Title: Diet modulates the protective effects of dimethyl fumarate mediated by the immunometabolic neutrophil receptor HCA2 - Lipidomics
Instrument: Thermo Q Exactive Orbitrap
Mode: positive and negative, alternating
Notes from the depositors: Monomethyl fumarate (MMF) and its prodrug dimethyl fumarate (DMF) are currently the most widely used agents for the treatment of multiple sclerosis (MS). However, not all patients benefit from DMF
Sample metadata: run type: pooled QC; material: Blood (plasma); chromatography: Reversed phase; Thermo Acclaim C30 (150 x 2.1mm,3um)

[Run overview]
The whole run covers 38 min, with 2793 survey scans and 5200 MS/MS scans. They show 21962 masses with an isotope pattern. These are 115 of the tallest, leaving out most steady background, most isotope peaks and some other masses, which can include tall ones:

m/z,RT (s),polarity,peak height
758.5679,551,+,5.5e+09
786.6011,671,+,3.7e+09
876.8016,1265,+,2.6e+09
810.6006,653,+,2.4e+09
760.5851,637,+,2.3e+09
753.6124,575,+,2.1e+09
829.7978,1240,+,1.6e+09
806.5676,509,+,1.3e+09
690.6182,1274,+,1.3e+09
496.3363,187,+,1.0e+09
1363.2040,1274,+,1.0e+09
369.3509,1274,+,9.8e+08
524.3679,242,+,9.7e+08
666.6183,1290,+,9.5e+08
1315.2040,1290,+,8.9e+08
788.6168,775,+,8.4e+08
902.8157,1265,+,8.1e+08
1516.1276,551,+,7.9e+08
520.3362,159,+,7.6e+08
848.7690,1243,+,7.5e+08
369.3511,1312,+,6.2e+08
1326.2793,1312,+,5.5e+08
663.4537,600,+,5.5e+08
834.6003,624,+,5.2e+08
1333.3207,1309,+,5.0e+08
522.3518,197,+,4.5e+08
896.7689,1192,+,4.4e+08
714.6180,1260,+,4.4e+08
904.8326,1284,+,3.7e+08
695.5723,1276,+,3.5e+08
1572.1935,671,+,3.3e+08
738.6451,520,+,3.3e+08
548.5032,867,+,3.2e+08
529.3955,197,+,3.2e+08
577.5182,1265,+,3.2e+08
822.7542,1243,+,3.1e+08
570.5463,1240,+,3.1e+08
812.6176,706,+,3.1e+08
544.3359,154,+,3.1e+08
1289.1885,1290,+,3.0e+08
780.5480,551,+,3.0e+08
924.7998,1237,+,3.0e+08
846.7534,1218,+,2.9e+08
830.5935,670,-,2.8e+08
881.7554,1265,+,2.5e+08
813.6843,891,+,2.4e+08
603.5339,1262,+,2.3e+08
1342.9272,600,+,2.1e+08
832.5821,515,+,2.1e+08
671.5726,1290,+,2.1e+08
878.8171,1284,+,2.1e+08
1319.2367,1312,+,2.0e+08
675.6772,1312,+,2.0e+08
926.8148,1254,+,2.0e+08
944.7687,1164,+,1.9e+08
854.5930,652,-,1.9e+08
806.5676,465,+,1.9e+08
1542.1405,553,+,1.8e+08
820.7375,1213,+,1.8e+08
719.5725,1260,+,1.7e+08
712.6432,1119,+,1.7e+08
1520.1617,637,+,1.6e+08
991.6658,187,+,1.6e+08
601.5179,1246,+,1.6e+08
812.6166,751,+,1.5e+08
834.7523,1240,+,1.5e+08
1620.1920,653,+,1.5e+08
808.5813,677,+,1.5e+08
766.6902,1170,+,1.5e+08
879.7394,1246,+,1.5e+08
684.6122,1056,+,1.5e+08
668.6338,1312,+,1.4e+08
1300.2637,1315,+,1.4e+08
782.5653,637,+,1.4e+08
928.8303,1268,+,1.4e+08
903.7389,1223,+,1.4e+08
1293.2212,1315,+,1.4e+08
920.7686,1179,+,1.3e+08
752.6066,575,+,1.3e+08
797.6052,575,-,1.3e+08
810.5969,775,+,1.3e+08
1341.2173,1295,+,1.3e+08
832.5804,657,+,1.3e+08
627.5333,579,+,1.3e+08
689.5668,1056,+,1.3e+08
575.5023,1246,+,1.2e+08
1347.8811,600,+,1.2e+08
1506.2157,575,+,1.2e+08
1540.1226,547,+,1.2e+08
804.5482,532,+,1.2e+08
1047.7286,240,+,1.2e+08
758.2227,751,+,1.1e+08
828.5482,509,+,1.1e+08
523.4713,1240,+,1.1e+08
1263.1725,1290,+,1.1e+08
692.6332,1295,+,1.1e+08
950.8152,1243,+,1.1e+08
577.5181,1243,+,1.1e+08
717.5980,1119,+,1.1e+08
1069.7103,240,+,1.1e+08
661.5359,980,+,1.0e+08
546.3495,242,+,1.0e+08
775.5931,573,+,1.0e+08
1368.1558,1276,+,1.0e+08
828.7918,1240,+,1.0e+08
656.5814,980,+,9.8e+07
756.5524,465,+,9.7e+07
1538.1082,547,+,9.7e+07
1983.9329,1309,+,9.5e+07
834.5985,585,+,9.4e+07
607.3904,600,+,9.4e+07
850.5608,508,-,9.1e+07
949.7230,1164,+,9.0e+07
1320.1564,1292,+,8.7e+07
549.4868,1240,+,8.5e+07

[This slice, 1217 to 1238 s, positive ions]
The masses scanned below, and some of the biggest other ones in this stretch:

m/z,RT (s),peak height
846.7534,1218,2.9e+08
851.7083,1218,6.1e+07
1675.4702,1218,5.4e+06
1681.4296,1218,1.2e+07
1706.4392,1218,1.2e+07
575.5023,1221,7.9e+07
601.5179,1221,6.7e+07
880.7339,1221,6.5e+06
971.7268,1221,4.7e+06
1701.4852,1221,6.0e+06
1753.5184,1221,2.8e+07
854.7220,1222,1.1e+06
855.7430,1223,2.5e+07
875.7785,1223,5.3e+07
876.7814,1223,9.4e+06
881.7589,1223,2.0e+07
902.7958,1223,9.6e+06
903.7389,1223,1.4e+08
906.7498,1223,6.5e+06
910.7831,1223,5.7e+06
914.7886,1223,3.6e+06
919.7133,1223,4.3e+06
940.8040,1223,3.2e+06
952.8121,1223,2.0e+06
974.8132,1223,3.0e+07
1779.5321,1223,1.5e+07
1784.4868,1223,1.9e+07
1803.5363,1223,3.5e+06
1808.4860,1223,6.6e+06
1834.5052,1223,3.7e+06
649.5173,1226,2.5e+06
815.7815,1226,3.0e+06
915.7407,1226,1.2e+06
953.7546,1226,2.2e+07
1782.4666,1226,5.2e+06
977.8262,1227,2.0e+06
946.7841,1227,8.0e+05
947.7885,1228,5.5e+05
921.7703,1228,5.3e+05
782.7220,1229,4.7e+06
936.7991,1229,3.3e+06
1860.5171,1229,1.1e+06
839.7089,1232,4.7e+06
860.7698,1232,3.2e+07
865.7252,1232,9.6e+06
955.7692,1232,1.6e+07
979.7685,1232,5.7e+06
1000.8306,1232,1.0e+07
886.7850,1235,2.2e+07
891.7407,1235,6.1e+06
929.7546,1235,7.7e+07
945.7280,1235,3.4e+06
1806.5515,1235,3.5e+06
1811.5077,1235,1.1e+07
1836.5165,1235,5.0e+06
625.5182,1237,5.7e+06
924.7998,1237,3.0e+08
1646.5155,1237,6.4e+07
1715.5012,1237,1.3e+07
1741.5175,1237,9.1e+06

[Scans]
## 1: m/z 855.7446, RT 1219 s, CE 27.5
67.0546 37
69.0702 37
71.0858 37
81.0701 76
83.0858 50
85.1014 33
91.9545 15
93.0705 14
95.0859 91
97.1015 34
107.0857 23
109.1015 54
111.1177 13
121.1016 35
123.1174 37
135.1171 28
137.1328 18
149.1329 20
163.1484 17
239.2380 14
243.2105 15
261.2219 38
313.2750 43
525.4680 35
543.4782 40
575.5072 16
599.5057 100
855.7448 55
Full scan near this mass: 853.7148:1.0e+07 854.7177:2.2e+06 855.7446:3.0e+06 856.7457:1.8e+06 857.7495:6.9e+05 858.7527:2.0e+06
Ion formula probably C55H99O6+.
Fragment ions:
  67.0546 C5H7+
  69.0702 C5H9+
  71.0858 C5H11+
  81.0701 C6H9+
  83.0858 C6H11+
  85.1014 C6H13+
  93.0705 C7H9+
  95.0859 C7H11+
  97.1015 C7H13+
  107.0857 C8H11+
  109.1015 C8H13+
  111.1177 C8H15+
  121.1016 C9H13+
  123.1174 C9H15+
  135.1171 C10H15+
  137.1328 C10H17+
  149.1329 C11H17+
  163.1484 C12H19+
  239.2380 C16H31O+
  243.2105 C18H27+
  261.2219 C18H29O+
  313.2750 C19H37O3+
  525.4680 C36H61O2+
  543.4782 C36H63O3+
  575.5072 C37H67O4+
  599.5057 C39H67O4+
  855.7448 C55H99O6+ precursor

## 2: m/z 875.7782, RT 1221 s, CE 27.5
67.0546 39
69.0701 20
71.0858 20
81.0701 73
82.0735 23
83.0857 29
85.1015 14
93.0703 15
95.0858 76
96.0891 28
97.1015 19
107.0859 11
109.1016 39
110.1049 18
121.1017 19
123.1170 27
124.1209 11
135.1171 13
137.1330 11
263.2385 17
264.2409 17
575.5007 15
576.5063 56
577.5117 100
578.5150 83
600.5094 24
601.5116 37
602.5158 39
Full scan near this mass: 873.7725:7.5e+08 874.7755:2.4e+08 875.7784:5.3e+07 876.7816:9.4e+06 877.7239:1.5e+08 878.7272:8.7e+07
Ion formula probably C54H103N2O6+. Another ion of the same compound would help confirm this.
Fragment ions:
  67.0546 C5H7+
  69.0701 C5H9+
  71.0858 C5H11+
  81.0701 C6H9+
  83.0857 C6H11+
  85.1015 C6H13+
  93.0703 C7H9+
  95.0858 C7H11+
  97.1015 C7H13+
  107.0859 C8H11+
  109.1016 C8H13+
  121.1017 C9H13+
  123.1170 C9H15+
  135.1171 C10H15+
  137.1330 C10H17+
  263.2385 C18H31O+
  575.5007 C32H67N2O6+
  577.5117 C36H67NO4+•
  578.5150 C36H68NO4+
  601.5116 C38H67NO4+•
  602.5158 C38H68NO4+

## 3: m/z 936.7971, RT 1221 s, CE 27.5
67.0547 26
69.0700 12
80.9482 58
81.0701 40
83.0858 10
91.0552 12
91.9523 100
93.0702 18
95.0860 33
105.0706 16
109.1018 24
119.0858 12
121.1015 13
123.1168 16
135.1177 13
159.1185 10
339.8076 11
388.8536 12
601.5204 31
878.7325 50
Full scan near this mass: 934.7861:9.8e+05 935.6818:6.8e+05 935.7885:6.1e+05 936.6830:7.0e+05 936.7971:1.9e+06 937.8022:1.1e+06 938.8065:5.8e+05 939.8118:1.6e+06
The ion is C60H106NO6+. Class: Glycerolipids. This scan alone may not settle the call.
Fragment ions:
  67.0547 C5H7+
  69.0700 C5H9+
  81.0701 C6H9+
  83.0858 C6H11+
  91.0552 C7H7+
  93.0702 C7H9+
  95.0860 C7H11+
  105.0706 C8H9+
  109.1018 C8H13+
  119.0858 C9H11+
  121.1015 C9H13+
  123.1168 C9H15+
  135.1177 C10H15+
  159.1185 C12H15+
  601.5204 C39H69O4+
  878.7325 C57H98O6+•

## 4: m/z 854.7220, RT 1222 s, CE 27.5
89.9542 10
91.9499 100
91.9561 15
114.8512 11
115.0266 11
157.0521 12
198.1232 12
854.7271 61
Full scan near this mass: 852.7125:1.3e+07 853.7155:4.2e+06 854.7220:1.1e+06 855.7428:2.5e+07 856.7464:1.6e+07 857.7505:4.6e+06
Ion formula probably C52H97NNaO6+. Another ion of the same compound would help confirm this. Some main peaks are unassigned, so the spectrum may be mixed.

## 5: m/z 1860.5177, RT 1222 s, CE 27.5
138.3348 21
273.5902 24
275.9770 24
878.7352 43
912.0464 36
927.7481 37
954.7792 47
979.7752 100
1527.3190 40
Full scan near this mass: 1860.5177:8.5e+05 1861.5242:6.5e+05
The ion is C120H204NaO12+. Another ion of the same compound would help confirm this. Some main peaks are unassigned, so the spectrum may be mixed.

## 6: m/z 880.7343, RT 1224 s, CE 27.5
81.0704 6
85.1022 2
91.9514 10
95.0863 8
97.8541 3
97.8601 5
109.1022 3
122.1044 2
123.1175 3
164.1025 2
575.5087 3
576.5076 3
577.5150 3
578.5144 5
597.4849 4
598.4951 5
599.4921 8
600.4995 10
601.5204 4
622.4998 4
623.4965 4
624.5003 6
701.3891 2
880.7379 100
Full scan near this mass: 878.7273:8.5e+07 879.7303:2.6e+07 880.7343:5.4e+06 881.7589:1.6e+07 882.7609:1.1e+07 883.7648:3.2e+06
Ion formula probably C56H98NO6+. This scan alone may not settle the call.
Fragment ions:
  81.0704 C6H9+
  85.1022 C6H13+
  95.0863 C7H11+
  109.1022 C8H13+
  123.1175 C9H15+
  578.5144 C36H68NO4+
  598.4951 C39H66O4+•
  599.4921 C38H65NO4+•
  600.4995 C38H66NO4+
  601.5204 C39H69O4+
  622.4998 C41H66O4+•
  623.4965 C40H65NO4+•
  624.5003 C40H66NO4+
  880.7379 C56H98NO6+ precursor

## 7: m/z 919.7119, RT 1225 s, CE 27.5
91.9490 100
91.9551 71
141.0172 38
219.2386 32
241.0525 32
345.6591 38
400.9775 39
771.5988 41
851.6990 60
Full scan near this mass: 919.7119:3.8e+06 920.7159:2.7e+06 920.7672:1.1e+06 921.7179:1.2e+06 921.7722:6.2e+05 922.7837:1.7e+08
Ion formula probably C57H100KO6+. Another ion of the same compound would help confirm this. Some main peaks are unassigned, so the spectrum may be mixed.

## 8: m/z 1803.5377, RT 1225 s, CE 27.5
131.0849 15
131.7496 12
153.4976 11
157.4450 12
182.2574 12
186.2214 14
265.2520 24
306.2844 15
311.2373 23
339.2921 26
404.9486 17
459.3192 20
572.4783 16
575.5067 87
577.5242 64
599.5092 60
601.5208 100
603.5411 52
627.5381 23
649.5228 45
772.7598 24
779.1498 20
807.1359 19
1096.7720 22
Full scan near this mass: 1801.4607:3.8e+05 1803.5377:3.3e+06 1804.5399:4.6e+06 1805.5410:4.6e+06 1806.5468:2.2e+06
The ion is C116H204NO12+. Another ion of the same compound would help confirm this. Some main peaks are unassigned, so the spectrum may be mixed.

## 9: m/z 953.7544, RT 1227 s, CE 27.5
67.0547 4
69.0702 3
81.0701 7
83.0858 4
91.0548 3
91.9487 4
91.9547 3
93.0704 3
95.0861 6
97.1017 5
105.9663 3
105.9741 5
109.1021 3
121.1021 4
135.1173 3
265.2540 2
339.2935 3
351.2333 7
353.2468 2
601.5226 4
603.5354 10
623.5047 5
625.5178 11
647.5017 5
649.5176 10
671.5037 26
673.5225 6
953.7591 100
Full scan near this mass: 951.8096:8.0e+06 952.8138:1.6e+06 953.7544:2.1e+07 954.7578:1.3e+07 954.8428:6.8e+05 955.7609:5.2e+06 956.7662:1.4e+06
C61H102NaO6+; most likely C61H102O6 as [M+Na]+. No structure assigned. Class: Glycerolipids. This scan alone may not settle the call.
Fragment ions:
  67.0547 C5H7+
  69.0702 C5H9+
  81.0701 C6H9+
  83.0858 C6H11+
  91.0548 C7H7+
  93.0704 C7H9+
  95.0861 C7H11+
  97.1017 C7H13+
  109.1021 C8H13+
  121.1021 C9H13+
  135.1173 C10H15+
  265.2540 C18H33O+
  351.2333 C24H31O2+
  953.7591 C61H102NaO6+ precursor

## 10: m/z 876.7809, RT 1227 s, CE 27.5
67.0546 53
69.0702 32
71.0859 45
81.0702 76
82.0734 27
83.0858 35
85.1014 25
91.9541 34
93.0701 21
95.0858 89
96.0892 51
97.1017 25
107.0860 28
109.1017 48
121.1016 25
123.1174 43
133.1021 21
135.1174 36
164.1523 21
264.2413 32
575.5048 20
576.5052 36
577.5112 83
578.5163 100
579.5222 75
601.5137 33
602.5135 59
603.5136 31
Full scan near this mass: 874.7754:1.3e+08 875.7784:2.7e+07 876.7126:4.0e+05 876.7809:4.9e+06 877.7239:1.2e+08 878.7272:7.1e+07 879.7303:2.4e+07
No formula scored well. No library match.

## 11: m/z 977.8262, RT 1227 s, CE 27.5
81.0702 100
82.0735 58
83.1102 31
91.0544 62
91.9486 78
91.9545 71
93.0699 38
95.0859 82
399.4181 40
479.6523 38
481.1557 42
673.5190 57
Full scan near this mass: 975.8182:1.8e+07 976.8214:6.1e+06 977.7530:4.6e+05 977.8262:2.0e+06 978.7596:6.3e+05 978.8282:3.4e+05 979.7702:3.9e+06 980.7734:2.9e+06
Ion formula probably C62H109N2O6+. Another ion of the same compound would help confirm this.

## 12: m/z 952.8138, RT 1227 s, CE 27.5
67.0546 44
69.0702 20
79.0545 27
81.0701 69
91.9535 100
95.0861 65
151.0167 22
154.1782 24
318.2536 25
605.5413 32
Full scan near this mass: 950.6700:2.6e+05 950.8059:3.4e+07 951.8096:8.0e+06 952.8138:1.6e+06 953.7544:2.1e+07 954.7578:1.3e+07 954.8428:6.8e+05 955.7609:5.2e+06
No formula scored well. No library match.

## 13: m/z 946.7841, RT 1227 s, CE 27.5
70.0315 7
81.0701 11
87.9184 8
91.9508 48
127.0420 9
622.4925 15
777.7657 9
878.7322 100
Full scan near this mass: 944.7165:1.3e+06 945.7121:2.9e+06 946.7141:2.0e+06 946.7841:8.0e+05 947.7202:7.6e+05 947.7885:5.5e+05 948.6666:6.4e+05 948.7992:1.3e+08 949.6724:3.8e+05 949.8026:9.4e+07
Ion formula probably C61H104NO6+. The spectrum may be mixed.
Fragment ions:
  81.0701 C6H9+
  878.7322 C56H96NO6+ (loss of C5H8)

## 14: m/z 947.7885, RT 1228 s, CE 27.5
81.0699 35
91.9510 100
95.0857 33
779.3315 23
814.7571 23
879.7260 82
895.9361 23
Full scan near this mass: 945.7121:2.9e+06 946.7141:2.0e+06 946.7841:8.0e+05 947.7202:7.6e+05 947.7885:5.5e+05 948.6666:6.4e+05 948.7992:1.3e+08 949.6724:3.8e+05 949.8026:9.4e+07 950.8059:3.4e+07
Ion formula probably C61H104NO6+. The selected precursor is its M+1 isotope peak. The spectrum may be mixed.

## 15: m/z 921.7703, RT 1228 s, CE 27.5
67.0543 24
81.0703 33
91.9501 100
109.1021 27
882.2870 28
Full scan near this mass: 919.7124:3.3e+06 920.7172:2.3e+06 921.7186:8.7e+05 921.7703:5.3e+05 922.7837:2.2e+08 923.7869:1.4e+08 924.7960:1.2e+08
The ion is C59H102NO6+. The selected precursor is its M+1 isotope peak. The spectrum may be mixed.

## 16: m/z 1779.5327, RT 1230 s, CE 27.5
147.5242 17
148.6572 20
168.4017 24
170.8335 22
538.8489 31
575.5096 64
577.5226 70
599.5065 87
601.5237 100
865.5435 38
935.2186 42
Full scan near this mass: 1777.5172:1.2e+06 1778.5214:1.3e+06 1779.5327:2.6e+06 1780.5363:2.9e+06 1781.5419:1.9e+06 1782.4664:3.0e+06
The ion is C114H204NO12+. Another ion of the same compound would help confirm this. Some main peaks are unassigned, so the spectrum may be mixed.

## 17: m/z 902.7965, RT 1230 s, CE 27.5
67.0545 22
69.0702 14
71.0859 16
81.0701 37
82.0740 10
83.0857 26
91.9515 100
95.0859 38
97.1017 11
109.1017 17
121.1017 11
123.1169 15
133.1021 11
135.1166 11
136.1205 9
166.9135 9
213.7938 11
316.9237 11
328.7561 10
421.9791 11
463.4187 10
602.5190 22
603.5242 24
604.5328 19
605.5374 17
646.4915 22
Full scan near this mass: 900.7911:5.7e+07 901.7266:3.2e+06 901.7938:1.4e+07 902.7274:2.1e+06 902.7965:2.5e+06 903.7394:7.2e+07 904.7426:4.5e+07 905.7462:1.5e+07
No formula scored well. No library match.

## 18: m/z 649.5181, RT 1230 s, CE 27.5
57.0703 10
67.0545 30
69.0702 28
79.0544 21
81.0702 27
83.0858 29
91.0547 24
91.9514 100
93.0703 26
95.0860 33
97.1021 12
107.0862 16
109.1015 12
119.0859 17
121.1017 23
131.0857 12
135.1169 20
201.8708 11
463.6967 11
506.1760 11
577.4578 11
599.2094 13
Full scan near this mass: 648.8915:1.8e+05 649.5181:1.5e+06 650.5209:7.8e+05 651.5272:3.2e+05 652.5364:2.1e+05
Elutes with scan 9, which has this ion among its fragments, so it may be a piece formed before the scan. From this scan alone: No formula scored well. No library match.

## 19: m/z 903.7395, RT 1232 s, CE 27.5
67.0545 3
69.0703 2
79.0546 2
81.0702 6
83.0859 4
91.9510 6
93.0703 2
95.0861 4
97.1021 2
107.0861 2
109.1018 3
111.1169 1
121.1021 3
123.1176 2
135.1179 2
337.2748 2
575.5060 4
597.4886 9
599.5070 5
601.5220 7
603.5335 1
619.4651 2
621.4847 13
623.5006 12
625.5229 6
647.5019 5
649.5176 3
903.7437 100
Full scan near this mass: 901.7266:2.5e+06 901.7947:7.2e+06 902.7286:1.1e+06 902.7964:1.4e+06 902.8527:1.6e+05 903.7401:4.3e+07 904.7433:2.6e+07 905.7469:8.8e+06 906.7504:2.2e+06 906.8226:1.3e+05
Appears at about the same time as scan 7, and together they fit one molecule, C57H100O6, as [M+K]+ there and [M+Na]+ here. That would make the ion C57H100NaO6+.
Fragment ions:
  67.0545 C5H7+
  69.0703 C5H9+
  79.0546 C6H7+
  81.0702 C6H9+
  83.0859 C6H11+
  93.0703 C7H9+
  95.0861 C7H11+
  97.1021 C7H13+
  107.0861 C8H11+
  109.1018 C8H13+
  111.1169 C8H15+
  121.1021 C9H13+
  123.1176 C9H15+
  135.1179 C10H15+
  621.4847 C39H66NaO4+
  623.5006 C39H68NaO4+
  647.5019 C41H68NaO4+
  903.7437 C57H100NaO6+ precursor

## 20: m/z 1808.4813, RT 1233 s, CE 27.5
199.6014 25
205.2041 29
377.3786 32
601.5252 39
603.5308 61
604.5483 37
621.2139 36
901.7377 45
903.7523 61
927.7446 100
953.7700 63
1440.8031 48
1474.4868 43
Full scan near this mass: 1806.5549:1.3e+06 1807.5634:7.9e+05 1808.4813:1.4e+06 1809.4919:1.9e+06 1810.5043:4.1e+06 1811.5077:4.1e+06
Ion formula probably C116H200NaO12+. Another ion of the same compound would help confirm this. Some main peaks are unassigned, so the spectrum may be mixed.

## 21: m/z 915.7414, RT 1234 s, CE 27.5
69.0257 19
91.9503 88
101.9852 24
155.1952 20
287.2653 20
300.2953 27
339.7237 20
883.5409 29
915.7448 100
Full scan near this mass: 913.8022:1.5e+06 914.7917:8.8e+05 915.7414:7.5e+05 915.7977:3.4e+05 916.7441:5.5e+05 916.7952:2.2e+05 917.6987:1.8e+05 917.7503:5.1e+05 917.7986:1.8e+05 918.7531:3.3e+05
The ion is C58H100NaO6+. Another ion of the same compound would help confirm this. Some main peaks are unassigned, so the spectrum may be mixed.

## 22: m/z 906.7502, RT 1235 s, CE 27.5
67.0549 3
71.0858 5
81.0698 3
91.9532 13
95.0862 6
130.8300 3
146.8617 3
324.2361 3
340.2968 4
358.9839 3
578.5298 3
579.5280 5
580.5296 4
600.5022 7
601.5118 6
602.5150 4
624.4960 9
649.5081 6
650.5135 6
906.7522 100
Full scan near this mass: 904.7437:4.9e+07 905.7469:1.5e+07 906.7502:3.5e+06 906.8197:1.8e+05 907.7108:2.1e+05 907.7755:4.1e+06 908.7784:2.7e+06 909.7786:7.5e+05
Ion formula probably C58H100NO6+. This scan alone may not settle the call.
Fragment ions:
  67.0549 C5H7+
  71.0858 C5H11+
  81.0698 C6H9+
  95.0862 C7H11+
  578.5298 C40H68NO+
  580.5296 C36H70NO4+
  600.5022 C38H66NO4+
  601.5118 C38H67NO4+•
  602.5150 C38H68NO4+
  649.5081 C42H67NO4+•
  650.5135 C42H68NO4+
  906.7522 C58H100NO6+ precursor

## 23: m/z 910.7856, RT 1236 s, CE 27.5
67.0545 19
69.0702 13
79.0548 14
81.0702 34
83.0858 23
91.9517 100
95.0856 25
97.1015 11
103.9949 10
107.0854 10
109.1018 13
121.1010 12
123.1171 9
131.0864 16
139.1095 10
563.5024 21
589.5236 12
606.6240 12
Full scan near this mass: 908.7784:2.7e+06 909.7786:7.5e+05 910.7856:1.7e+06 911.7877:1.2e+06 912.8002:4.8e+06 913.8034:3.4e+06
The ion is C58H104NO6+. Class: Glycerolipids. This scan alone may not settle the call.
Fragment ions:
  67.0545 C5H7+
  69.0702 C5H9+
  79.0548 C6H7+
  81.0702 C6H9+
  83.0858 C6H11+
  95.0856 C7H11+
  97.1015 C7H13+
  107.0854 C8H11+
  109.1018 C8H13+
  121.1010 C9H13+
  123.1171 C9H15+
  131.0864 C10H11+
  563.5024 C36H67O4+
  606.6240 C40H80NO2+

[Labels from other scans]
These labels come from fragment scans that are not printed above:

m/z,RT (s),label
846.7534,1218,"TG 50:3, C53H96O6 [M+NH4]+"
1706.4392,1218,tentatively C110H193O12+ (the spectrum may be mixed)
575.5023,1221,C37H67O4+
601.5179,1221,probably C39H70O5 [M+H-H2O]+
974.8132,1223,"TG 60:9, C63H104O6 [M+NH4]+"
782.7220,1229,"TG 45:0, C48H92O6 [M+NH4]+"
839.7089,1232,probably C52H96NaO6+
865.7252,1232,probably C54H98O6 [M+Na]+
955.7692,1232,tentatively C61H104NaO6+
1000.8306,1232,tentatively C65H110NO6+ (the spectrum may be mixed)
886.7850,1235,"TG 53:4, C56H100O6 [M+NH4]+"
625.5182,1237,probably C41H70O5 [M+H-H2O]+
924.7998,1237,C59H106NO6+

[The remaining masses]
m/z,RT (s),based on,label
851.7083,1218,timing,probably [M+Na]+ of the molecule that gives 846.7534 (TG 50:3)
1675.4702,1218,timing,probably [2M+NH4]+ of the molecule that gives 846.7534 (TG 50:3)
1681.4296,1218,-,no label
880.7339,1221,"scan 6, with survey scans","probably an isotope peak of 877.7240, and not the ion that its scan alone suggests"
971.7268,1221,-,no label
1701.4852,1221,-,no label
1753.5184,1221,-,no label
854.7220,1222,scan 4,tentatively C52H97NNaO6+ (the spectrum may be mixed)
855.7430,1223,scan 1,tentatively C55H99O6+
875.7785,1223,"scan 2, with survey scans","probably an isotope peak of 872.7697, and not the ion that its scan alone suggests"
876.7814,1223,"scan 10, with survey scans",probably an isotope peak of 872.7697
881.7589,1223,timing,probably [M+H]+ of the molecule that gives 903.7389 (tentatively C57H100O6)
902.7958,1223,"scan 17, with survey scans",probably an isotope peak of 898.7842
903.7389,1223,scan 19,"tentatively C57H100NaO6+, which with 881.7589, 919.7133 and 1784.4868 fits [M+Na]+ of C57H100O6"
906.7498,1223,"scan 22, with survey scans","probably an isotope peak of 903.7389, and not the ion that its scan alone suggests"
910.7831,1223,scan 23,probably C58H104NO6+
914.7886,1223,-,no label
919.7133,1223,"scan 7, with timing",probably [M+K]+ of the molecule that gives 903.7389 (tentatively C57H100O6)
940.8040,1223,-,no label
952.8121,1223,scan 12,no label
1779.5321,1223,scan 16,probably C114H204NO12+ (the spectrum may be mixed)
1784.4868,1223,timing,probably [2M+Na]+ of the molecule that gives 903.7389 (tentatively C57H100O6)
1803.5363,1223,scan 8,probably C116H204NO12+ (the spectrum may be mixed)
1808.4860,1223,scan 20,tentatively C116H200NaO12+ (the spectrum may be mixed)
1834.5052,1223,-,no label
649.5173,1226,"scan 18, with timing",probably an in-source fragment of the molecule that gives 953.7546 (C61H102O6)
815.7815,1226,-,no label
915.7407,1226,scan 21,probably C58H100NaO6+ (the spectrum may be mixed)
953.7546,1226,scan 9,probably C61H102O6 [M+Na]+
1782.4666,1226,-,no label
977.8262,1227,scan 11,tentatively C62H109N2O6+
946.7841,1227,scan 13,tentatively C61H104NO6+ (the spectrum may be mixed)
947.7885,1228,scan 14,perhaps an isotope peak of C61H104NO6+
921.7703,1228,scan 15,perhaps an isotope peak of C59H102NO6+
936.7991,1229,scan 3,probably C60H106NO6+
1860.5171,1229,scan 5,probably C120H204NaO12+ (the spectrum may be mixed)
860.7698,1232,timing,probably [M+NH4]+ of the molecule that gives 865.7252 (C54H98O6)
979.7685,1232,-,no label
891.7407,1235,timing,probably [M+Na]+ of the molecule that gives 886.7850 (TG 53:4)
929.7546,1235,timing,probably [M+Na]+ of the molecule that gives 924.7998 (C59H102O6)
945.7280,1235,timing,probably [M+K]+ of the molecule that gives 924.7998 (C59H102O6)
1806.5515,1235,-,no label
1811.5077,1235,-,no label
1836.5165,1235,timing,probably [2M+Na]+ of the molecule that gives 924.7998 (C59H102O6)
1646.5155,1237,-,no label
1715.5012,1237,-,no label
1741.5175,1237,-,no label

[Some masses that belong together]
- At 1218 s, 3 masses probably come from one molecule, TG 50:3 (C53H96O6): 846.7534 [M+NH4]+, 851.7083 [M+Na]+ and 1675.4702 [2M+NH4]+.
- At 1223 s, 4 masses probably come from one molecule, C57H100O6: 903.7389 [M+Na]+, 881.7589 [M+H]+, 919.7133 [M+K]+ and 1784.4868 [2M+Na]+.
- At 1226 s, 2 masses probably come from one molecule, C61H102O6: 953.7546 [M+Na]+ and 649.5173 fragment.
- At 1232 s, 2 masses probably come from one molecule, C54H98O6: 865.7252 [M+Na]+ and 860.7698 [M+NH4]+.
- At 1235 s, 2 masses probably come from one molecule, TG 53:4 (C56H100O6): 886.7850 [M+NH4]+ and 891.7407 [M+Na]+.
- At 1237 s, 4 masses probably come from one molecule, C59H102O6: 924.7998 [M+NH4]+, 929.7546 [M+Na]+, 945.7280 [M+K]+ and 1836.5165 [2M+Na]+.